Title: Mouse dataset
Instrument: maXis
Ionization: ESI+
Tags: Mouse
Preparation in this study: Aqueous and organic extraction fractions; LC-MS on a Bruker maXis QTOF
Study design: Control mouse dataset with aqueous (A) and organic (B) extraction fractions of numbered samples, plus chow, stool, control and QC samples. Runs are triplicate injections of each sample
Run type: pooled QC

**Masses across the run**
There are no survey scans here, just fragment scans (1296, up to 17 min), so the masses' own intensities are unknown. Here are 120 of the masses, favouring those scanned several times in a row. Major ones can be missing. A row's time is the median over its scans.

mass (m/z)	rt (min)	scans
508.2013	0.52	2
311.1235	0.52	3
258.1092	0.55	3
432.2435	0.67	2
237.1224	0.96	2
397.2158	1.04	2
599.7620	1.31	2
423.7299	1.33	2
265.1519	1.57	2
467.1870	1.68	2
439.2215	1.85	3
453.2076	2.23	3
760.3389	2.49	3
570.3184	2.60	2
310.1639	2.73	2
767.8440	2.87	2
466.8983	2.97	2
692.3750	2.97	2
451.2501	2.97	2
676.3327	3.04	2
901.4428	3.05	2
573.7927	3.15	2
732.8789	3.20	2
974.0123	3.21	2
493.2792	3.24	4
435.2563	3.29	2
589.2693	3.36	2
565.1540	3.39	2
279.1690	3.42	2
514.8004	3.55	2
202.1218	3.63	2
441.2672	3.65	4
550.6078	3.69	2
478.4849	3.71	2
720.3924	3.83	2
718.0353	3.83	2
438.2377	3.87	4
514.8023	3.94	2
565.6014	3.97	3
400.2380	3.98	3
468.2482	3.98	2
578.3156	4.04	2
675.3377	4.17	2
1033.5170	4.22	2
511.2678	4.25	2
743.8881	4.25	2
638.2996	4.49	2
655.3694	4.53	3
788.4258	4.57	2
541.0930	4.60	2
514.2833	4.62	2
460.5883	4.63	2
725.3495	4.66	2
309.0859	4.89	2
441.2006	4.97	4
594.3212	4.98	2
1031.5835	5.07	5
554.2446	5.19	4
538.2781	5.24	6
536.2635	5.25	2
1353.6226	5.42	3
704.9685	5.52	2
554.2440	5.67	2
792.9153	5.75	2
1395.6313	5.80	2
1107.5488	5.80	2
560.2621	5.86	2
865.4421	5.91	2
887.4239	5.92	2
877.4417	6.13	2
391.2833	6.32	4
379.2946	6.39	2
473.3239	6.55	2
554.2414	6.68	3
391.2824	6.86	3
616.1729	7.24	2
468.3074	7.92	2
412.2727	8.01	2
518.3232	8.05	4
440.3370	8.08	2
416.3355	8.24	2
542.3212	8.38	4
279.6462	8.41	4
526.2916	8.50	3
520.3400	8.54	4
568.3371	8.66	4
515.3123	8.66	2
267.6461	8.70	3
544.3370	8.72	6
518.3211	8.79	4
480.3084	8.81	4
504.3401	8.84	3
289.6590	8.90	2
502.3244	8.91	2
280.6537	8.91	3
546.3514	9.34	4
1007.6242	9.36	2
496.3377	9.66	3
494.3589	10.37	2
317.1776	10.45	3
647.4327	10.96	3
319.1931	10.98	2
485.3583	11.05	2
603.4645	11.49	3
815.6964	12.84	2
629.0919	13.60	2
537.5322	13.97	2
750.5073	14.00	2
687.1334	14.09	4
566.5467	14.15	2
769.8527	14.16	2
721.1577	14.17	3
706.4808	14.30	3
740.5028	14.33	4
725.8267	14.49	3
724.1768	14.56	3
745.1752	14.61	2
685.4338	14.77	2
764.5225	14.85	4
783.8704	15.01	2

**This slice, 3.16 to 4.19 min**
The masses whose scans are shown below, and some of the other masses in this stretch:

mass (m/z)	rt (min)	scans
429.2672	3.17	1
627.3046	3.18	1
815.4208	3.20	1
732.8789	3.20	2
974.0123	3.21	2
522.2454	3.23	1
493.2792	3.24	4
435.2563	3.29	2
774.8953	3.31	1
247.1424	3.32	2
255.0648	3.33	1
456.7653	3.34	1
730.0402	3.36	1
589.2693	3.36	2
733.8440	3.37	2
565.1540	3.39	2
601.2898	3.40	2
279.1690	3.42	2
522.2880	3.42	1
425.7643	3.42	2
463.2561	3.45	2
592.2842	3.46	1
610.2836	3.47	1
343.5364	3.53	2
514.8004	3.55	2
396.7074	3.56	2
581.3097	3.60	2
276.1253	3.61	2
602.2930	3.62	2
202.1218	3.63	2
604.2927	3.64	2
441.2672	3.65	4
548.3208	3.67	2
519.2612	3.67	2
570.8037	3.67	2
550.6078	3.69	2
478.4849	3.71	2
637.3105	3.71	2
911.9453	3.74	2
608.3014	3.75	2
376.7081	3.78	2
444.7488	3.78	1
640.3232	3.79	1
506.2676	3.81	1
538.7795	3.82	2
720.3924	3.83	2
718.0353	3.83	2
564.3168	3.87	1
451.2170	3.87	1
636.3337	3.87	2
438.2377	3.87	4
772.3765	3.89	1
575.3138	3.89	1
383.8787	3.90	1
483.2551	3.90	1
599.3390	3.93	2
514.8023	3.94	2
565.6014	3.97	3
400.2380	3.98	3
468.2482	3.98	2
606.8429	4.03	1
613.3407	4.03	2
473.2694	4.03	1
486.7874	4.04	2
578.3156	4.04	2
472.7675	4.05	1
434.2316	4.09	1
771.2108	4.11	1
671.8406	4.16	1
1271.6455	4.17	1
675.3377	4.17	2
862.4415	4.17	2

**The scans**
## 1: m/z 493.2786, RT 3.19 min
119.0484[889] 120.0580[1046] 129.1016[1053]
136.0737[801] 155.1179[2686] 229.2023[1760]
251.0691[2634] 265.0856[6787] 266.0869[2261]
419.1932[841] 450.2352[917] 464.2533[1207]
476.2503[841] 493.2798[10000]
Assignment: [M+H]+ of C28H36N4O4; a weak lead is O=C1C2c3cc(ccc3OC2c2ccc(O)cc2)C2CC(O)=NCCCN1CCCCNCCCN2 or something close to it. Confidence 0.51.
Structure candidates for C28H36N4O4 [M+H]+, most likely first:
- O=C1C2c3cc(ccc3OC2c2ccc(O)cc2)C2CC(O)=NCCCN1CCCCNCCCN2: 35%
- O=C1CC2NCCCNCCCCN(CCCN1)C(=O)C=Cc1ccc(O)c(c1)Oc1ccc2cc1: 12%
- O=C1CC2NCCCNCCCCN(CCCN1)C(=O)C1c3c(cccc32)OC1c1ccc(O)cc1: 11%
- O=C1CC2NCCCCNCCCN(CCCN1)C(=O)C1c3cc2ccc3OC1c1ccc(O)cc1: 6%
- none of these: 36%
Peaks:
- 119.0484 C8H7O+
- 136.0737 C6H8N4+•
- 155.1179 C8H15N2O+
- 229.2023 C11H25N4O+
- 251.0691 C16H11O3+
- 265.0856 C17H13O3+
- 419.1932 C25H27N2O4+ loss of C3H10N2
- 450.2352 C26H32N3O4+ loss of C2H5N
- 464.2533 C27H34N3O4+ loss of CH3N
- 476.2503 C28H34N3O4+ loss of NH3
- 493.2798 C28H37N4O4+ (precursor)

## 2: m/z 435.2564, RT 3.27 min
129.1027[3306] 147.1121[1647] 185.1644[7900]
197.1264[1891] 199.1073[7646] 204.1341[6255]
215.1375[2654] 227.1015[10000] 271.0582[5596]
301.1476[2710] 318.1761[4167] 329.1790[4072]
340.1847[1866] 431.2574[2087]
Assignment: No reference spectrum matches. No confident formula. By mass alone: 147.1121 C6H15N2O2+.

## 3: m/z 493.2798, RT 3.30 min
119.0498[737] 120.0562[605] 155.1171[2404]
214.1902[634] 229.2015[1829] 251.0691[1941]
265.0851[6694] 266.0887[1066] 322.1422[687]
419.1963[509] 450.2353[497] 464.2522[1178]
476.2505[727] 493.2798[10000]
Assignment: [M+H]+ of C28H36N4O4; a weak lead is O=C1C2c3cc(ccc3OC2c2ccc(O)cc2)C2CC(O)=NCCCN1CCCCNCCCN2 or something close to it. Confidence 0.51.
Structure candidates for C28H36N4O4 [M+H]+, most likely first:
- O=C1C2c3cc(ccc3OC2c2ccc(O)cc2)C2CC(O)=NCCCN1CCCCNCCCN2: 35%
- O=C1CC2NCCCNCCCCN(CCCN1)C(=O)C=Cc1ccc(O)c(c1)Oc1ccc2cc1: 12%
- O=C1CC2NCCCNCCCCN(CCCN1)C(=O)C1c3c(cccc32)OC1c1ccc(O)cc1: 11%
- O=C1CC2NCCCCNCCCN(CCCN1)C(=O)C1c3cc2ccc3OC1c1ccc(O)cc1: 6%
- none of these: 36%
Peaks:
- 119.0498 C8H7O+
- 155.1171 C8H15N2O+
- 214.1902 C11H24N3O+
- 229.2015 C11H25N4O+
- 251.0691 C16H11O3+
- 265.0851 C17H13O3+
- 322.1422 C20H20NO3+
- 419.1963 C25H27N2O4+ loss of C3H10N2
- 450.2353 C26H32N3O4+ loss of C2H5N
- 464.2522 C27H34N3O4+ loss of CH3N
- 476.2505 C28H34N3O4+ loss of NH3
- 493.2798 C28H37N4O4+ (precursor)

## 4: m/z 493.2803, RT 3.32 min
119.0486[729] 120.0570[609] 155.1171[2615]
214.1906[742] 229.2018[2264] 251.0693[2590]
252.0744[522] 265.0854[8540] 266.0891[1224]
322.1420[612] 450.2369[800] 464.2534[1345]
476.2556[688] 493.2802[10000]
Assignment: [M+H]+ of C28H36N4O4; a weak lead is O=C1C2c3cc(ccc3OC2c2ccc(O)cc2)C2CC(O)=NCCCN1CCCCNCCCN2 or something close to it. Confidence 0.51.
Structure candidates for C28H36N4O4 [M+H]+, most likely first:
- O=C1C2c3cc(ccc3OC2c2ccc(O)cc2)C2CC(O)=NCCCN1CCCCNCCCN2: 35%
- O=C1CC2NCCCNCCCCN(CCCN1)C(=O)C=Cc1ccc(O)c(c1)Oc1ccc2cc1: 12%
- O=C1CC2NCCCNCCCCN(CCCN1)C(=O)C1c3c(cccc32)OC1c1ccc(O)cc1: 11%
- O=C1CC2NCCCCNCCCN(CCCN1)C(=O)C1c3cc2ccc3OC1c1ccc(O)cc1: 6%
- none of these: 36%
Peaks:
- 119.0486 C8H7O+
- 155.1171 C8H15N2O+
- 214.1906 C11H24N3O+
- 229.2018 C11H25N4O+
- 251.0693 C16H11O3+
- 265.0854 C17H13O3+
- 322.1420 C20H20NO3+
- 450.2369 C26H32N3O4+ loss of C2H5N
- 464.2534 C27H34N3O4+ loss of CH3N
- 476.2556 C28H34N3O4+ loss of NH3
- 493.2802 C28H37N4O4+ (precursor)

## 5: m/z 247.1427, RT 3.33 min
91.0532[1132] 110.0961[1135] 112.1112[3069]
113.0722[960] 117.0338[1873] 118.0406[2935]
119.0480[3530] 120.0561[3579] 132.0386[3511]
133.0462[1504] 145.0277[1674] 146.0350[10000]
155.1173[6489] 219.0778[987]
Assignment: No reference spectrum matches. Ranked ion formulas (unconfirmed): C14H19N2O2+, score 0.69. Under C14H19N2O2+: assigned product ions: 155.1173 C8H15N2O+, 145.0277 C9H5O2+, 119.0480 C8H7O+, 117.0338 C8H5O+, 112.1112 C7H14N+, 110.0961 C7H12N+, 91.0532 C7H7+.

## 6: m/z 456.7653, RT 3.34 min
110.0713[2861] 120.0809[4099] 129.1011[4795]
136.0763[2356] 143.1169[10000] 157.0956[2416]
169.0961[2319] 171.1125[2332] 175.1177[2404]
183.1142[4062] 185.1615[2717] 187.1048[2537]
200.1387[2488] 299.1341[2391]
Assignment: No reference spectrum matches. No confident formula. By mass alone: 136.0763 C8H10NO+, 120.0809 C8H10N+.

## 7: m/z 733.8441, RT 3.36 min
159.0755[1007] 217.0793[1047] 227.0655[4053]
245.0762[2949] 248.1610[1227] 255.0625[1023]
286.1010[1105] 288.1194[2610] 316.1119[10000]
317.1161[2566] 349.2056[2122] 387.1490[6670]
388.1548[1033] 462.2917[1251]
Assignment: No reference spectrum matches. No confident formula. By mass alone: 159.0755 C6H11N2O3+.

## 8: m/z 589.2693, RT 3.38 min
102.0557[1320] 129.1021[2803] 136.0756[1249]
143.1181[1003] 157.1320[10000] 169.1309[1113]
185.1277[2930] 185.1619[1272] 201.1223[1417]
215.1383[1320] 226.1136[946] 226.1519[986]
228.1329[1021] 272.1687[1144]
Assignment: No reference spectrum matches. No confident formula. By mass alone: 143.1181 C7H15N2O+, 136.0756 C8H10NO+, 102.0557 C4H8NO2+.

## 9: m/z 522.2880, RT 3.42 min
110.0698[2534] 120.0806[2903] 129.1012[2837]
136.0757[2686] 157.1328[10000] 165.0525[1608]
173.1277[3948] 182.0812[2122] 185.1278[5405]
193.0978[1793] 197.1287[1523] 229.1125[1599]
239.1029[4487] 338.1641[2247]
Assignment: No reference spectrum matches. No confident formula. By mass alone: 136.0757 C8H10NO+, 120.0806 C8H10N+.

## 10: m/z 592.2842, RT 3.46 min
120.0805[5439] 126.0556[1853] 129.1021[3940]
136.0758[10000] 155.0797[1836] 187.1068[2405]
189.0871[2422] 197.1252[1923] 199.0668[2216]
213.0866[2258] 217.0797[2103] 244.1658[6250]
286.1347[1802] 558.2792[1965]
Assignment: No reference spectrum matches. No confident formula. By mass alone: 136.0758 C8H10NO+, 120.0805 C8H10N+.

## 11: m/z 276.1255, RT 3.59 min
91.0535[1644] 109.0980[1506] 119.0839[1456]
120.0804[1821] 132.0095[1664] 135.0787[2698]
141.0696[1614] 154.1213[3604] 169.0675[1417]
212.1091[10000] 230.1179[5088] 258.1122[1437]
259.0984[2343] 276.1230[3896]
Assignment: [M+H]+ of C12H21NO4S; best candidate, uncertain: 2-(7-carboxyheptyl)-1,3-thiazolidine-4-carboxylic acid, O=C(O)CCCCCCCC1NC(C(=O)O)CS1. Confidence 0.67. Class: Carboxylic acids and derivatives.
Structure candidates for C12H21NO4S [M+H]+, most likely first:
- 2-(7-carboxyheptyl)-1,3-thiazolidine-4-carboxylic acid, O=C(O)CCCCCCCC1NC(C(=O)O)CS1: 67%
- none of these: 33%
Peaks:
- 91.0535 C7H7+
- 120.0804 C8H10N+
- 141.0696 C11H9+
- 154.1213 C9H16NO+
- 169.0675 C9H13OS+
- 212.1091 C11H18NOS+ loss of CH2O2 + H2O
- 259.0984 C12H19O4S+ loss of NH3
- 276.1230 C12H22NO4S+ (precursor)

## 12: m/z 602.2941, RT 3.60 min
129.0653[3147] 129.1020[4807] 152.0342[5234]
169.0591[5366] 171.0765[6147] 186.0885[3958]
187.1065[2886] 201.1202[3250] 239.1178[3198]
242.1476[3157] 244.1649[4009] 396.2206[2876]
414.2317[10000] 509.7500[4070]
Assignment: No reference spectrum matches. No confident formula.

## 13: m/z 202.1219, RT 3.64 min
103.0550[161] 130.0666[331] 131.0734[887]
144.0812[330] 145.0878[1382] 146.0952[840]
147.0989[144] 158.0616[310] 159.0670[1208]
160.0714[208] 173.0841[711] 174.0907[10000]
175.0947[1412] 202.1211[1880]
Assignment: C13H16NO+; most likely C13H15NO as [M+H]+. No structure assigned. Confidence 0.92. Class: Quinolines and derivatives.
Structure candidates for C13H15NO [M+H]+, most likely first:
- 6-ethoxy-2,4-dimethylquinoline, CCOc1ccc2nc(C)cc(C)c2c1: 53%
- none of these: 47%
Peaks:
- 145.0878 C10H11N+•
- 146.0952 C10H12N+ loss of C3H4O
- 159.0670 C10H9NO+•
- 174.0907 C11H12NO+ loss of C2H4
- 202.1211 C13H16NO+ (precursor)

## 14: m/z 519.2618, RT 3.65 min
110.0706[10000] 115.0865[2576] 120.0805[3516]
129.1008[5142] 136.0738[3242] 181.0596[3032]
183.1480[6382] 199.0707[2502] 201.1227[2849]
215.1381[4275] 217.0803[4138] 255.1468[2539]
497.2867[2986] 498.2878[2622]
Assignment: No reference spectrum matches. No confident formula. By mass alone: 120.0805 C8H10N+, 115.0865 C5H11N2O+.

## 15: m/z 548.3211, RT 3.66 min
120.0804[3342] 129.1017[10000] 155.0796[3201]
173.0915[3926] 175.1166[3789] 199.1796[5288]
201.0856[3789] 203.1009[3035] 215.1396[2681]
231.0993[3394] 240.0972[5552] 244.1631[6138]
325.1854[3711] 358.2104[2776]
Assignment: Best ion formula, uncertain: C27H50NO8S+. The call may need more than this one scan. Much of the strong signal is not assigned to this ion.

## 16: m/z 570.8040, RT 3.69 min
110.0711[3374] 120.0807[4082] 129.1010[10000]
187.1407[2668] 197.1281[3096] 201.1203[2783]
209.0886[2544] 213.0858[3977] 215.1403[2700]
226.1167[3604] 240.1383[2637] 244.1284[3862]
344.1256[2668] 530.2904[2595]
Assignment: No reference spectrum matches. No confident formula. By mass alone: 120.0807 C8H10N+.

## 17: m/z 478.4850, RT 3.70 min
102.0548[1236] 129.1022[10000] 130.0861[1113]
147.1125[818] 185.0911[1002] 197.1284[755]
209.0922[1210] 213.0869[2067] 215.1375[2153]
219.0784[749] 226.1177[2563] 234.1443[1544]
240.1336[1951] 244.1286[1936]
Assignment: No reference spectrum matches. No confident formula. By mass alone: 102.0548 C4H8NO2+.

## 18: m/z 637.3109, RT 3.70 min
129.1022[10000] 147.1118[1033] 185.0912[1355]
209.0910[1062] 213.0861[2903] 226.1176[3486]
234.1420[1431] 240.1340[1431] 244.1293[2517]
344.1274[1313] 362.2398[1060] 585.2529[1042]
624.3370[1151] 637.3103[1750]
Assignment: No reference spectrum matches. No confident formula. By mass alone: 147.1118 C6H15N2O2+.

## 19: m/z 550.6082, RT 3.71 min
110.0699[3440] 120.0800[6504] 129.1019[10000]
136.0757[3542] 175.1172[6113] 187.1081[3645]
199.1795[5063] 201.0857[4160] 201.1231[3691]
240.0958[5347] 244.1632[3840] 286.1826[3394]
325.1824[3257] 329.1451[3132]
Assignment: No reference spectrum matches. No confident formula. By mass alone: 136.0757 C8H10NO+, 120.0800 C8H10N+.

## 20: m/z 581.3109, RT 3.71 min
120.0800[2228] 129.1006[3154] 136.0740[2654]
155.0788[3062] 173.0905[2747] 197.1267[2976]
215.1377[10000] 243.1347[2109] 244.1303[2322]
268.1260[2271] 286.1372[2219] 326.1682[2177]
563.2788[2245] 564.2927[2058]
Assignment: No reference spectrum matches. No confident formula. By mass alone: 120.0800 C8H10N+.

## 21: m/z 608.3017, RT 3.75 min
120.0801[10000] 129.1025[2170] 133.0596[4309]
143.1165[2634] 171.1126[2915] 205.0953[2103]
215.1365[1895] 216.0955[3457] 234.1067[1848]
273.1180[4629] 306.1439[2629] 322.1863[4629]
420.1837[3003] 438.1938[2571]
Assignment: C27H42N7O9+; most likely C27H41N7O9 as [M+H]+. No structure assigned. Confidence 0.95.
Peaks:
- 120.0801 C8H10N+
- 133.0596 C4H9N2O3+
- 143.1165 C7H15N2O+
- 171.1126 C8H15N2O2+
- 216.0955 C6H12N6O3+•
- 234.1067 C8H16N3O5+

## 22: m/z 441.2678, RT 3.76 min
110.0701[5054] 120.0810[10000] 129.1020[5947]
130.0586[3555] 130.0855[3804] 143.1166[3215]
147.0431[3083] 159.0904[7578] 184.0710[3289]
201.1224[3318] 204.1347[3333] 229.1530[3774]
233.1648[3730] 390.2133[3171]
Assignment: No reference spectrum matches. No confident formula. By mass alone: 120.0810 C8H10N+.

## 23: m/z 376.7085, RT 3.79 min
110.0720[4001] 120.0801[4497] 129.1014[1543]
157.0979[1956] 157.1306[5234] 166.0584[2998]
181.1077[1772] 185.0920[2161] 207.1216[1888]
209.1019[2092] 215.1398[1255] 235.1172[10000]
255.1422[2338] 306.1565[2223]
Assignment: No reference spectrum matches. No confident formula. By mass alone: 120.0801 C8H10N+.

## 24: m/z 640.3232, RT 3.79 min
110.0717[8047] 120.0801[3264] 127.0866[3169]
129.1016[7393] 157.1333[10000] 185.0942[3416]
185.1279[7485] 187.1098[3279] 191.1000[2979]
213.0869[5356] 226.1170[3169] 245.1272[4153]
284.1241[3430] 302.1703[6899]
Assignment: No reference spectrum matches. No confident formula. By mass alone: 127.0866 C6H11N2O+, 120.0801 C8H10N+.

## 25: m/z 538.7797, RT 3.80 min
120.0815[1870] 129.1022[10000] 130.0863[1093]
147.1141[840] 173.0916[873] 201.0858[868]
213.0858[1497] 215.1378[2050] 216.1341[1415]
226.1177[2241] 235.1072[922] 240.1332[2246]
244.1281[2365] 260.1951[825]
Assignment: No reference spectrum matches. No confident formula. By mass alone: 130.0863 C6H12NO2+.

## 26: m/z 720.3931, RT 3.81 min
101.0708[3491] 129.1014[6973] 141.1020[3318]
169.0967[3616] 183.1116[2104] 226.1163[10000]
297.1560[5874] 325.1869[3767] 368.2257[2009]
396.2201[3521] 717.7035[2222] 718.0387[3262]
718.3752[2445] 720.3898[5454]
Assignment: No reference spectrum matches. No confident formula. By mass alone: 101.0708 C4H9N2O+.

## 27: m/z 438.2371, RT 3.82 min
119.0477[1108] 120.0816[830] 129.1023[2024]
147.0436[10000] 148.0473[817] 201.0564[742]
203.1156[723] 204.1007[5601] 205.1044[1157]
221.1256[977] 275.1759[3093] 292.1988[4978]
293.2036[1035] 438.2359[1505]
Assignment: [M+H]+ of C25H31N3O4, probably Dicoumaroyl Spermidine, O=C(C=Cc1ccc(O)cc1)NCCCCNCCCNC(=O)C=Cc1ccc(O)cc1. Confidence 0.75.
Structure candidates for C25H31N3O4 [M+H]+, most likely first:
- Dicoumaroyl Spermidine, O=C(C=Cc1ccc(O)cc1)NCCCCNCCCNC(=O)C=Cc1ccc(O)cc1: 75%
- O=C1CC(c2ccc(O)cc2)NCCCN(C(=O)C=Cc2ccc(O)cc2)CCCCN1: 7%
- none of these: 18%
Peaks:
- 147.0436 C9H7O2+ coumaroyl acylium
- 204.1007 C12H14NO2+
- 275.1759 C16H23N2O2+
- 438.2359 C25H32N3O4+ (precursor)

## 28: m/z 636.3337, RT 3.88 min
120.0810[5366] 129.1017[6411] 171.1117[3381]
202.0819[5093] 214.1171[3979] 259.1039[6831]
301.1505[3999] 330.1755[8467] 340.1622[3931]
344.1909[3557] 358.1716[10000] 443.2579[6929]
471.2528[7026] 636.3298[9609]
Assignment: C29H46N7O9+; most likely C29H45N7O9 as [M+H]+. No structure assigned. Confidence 0.89. Class: Polypeptides.
Peaks:
- 120.0810 C8H10N+
- 171.1117 C8H15N2O2+
- 214.1171 C9H16N3O3+
- 301.1505 C12H21N4O5+
- 358.1716 C14H24N5O6+
- 443.2579 C19H35N6O6+
- 471.2528 C20H35N6O7+
- 636.3298 C29H46N7O9+ (precursor)

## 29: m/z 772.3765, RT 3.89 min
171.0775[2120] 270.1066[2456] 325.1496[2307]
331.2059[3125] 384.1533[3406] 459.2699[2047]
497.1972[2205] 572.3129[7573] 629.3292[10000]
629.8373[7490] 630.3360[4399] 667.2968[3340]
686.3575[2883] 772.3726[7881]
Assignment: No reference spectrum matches. No confident formula.

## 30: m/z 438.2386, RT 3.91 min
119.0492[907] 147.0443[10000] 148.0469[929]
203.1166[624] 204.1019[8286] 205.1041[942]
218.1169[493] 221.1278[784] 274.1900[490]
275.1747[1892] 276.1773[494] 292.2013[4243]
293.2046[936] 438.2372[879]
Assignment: [M+H]+, C25H31N3O4, O=C(C=Cc1ccc(O)cc1)NCCCCNCCCNC(=O)C=Cc1ccc(O)cc1, Dicoumaroyl Spermidine [level 2]. Class: Benzenoids / Benzene and substituted derivatives.
Peaks:
- 119.0492 C8H7O+
- 147.0443 C9H7O2+ coumaroyl acylium
- 203.1166 C12H15N2O+
- 204.1019 C12H14NO2+
- 221.1278 C12H17N2O2+
- 274.1900 C16H24N3O+
- 275.1747 C16H23N2O2+
- 292.2013 C16H26N3O2+
- 438.2372 C25H32N3O4+ (precursor)

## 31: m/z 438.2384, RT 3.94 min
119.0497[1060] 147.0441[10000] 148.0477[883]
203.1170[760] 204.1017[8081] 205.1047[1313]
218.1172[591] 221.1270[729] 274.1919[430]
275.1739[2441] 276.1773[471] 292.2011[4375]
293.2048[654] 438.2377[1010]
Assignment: Level 2: Dicoumaroyl Spermidine | C25H31N3O4 | [M+H]+ | c1(C=CC(=O)NCCCNCCCCNC(=O)C=Cc2ccc(O)cc2)ccc(O)cc1. (Benzenoids > Benzene and substituted derivatives).
Peaks:
- 119.0497 C8H7O+
- 147.0441 C9H7O2+ coumaroyl acylium
- 203.1170 C12H15N2O+
- 204.1017 C12H14NO2+
- 221.1270 C12H17N2O2+
- 275.1739 C16H23N2O2+
- 292.2011 C16H26N3O2+
- 438.2377 C25H32N3O4+ (precursor)

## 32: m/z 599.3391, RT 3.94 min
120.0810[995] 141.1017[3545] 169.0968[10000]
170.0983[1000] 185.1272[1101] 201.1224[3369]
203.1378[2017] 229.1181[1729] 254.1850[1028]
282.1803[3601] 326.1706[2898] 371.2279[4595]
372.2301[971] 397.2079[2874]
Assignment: C27H47N6O9+; most likely C27H46N6O9 as [M+H]+. No structure assigned. Confidence 0.97. Class: Polypeptides.
Peaks:
- 120.0810 C8H10N+
- 141.1017 C7H13N2O+
- 169.0968 C8H13N2O2+
- 185.1272 C9H17N2O2+
- 201.1224 C9H17N2O3+
- 203.1378 C9H19N2O3+
- 254.1850 C13H24N3O2+
- 282.1803 C14H24N3O3+
- 326.1706 C15H24N3O5+
- 397.2079 C18H29N4O6+

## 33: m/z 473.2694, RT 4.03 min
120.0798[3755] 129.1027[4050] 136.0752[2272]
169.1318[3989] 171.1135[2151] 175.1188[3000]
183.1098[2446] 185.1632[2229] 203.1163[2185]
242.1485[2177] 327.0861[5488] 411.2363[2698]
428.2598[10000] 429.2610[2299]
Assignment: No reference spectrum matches. No confident formula. By mass alone: 120.0798 C8H10N+.

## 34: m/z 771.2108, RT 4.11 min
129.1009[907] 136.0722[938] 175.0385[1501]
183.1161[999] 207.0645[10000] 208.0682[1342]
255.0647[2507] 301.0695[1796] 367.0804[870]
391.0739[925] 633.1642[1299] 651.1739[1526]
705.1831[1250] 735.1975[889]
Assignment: Best ion formula, uncertain: C37H39O18+. Confidence 0.56.
Peaks:
- 175.0385 C10H7O3+
- 183.1161 C14H15+
- 207.0645 C11H11O4+
- 255.0647 C15H11O4+
- 301.0695 C16H13O6+
- 367.0804 C20H15O7+
- 633.1642 C26H33O18+
- 705.1831 C36H33O15+

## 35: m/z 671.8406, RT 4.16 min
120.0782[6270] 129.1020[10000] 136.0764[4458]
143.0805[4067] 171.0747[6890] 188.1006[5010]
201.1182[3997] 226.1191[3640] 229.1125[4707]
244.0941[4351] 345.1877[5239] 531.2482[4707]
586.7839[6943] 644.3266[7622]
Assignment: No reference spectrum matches. No confident formula. By mass alone: 143.0805 C6H11N2O2+.

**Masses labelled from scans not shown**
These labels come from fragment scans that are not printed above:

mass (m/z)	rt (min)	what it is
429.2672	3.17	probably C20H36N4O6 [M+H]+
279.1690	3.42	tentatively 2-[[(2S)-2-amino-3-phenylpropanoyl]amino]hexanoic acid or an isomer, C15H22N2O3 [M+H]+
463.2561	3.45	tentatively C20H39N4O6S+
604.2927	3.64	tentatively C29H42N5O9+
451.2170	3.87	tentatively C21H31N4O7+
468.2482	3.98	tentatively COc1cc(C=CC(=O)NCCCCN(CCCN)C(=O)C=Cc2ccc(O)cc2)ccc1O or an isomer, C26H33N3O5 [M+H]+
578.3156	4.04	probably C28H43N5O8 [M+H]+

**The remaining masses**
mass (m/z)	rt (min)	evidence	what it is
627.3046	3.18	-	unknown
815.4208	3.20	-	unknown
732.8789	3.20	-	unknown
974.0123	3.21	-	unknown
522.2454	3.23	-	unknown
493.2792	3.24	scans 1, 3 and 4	tentatively O=C1C2c3cc(ccc3OC2c2ccc(O)cc2)C2CC(O)=NCCCN1CCCCNCCCN2 or an isomer, C28H36N4O4 [M+H]+
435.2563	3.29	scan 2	unknown
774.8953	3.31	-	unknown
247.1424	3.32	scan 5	unknown
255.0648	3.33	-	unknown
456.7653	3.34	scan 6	unknown
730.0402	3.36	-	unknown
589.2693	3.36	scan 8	unknown
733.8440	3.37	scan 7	unknown
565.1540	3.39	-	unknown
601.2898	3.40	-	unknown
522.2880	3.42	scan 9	unknown
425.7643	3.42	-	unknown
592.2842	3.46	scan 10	unknown
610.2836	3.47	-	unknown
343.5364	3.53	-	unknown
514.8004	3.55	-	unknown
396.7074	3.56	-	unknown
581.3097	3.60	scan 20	unknown
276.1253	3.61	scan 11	tentatively 2-(7-carboxyheptyl)-1,3-thiazolidine-4-carboxylic acid, C12H21NO4S [M+H]+
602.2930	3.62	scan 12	unknown
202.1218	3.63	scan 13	probably C13H15NO [M+H]+
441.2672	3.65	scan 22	unknown
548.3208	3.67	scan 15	tentatively C27H50NO8S+ (the spectrum may be mixed)
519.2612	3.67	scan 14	unknown
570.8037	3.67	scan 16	unknown
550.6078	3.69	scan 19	unknown
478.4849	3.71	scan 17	unknown
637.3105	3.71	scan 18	unknown
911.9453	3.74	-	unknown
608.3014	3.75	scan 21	probably C27H41N7O9 [M+H]+
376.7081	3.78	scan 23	unknown
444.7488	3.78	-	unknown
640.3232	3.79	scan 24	unknown
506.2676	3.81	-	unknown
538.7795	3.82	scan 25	unknown
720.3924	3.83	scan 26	unknown
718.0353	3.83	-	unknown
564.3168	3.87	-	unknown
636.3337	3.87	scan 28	probably C29H45N7O9 [M+H]+
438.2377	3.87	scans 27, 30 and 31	likely Dicoumaroyl Spermidine, C25H31N3O4 [M+H]+
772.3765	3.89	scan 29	unknown
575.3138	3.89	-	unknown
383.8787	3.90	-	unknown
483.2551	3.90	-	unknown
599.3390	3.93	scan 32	probably C27H46N6O9 [M+H]+
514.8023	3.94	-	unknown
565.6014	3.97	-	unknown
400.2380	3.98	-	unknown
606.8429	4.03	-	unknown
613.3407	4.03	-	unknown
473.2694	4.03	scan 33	unknown
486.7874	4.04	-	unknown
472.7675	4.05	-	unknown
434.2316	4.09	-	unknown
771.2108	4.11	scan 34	tentatively C37H39O18+
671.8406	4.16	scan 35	unknown
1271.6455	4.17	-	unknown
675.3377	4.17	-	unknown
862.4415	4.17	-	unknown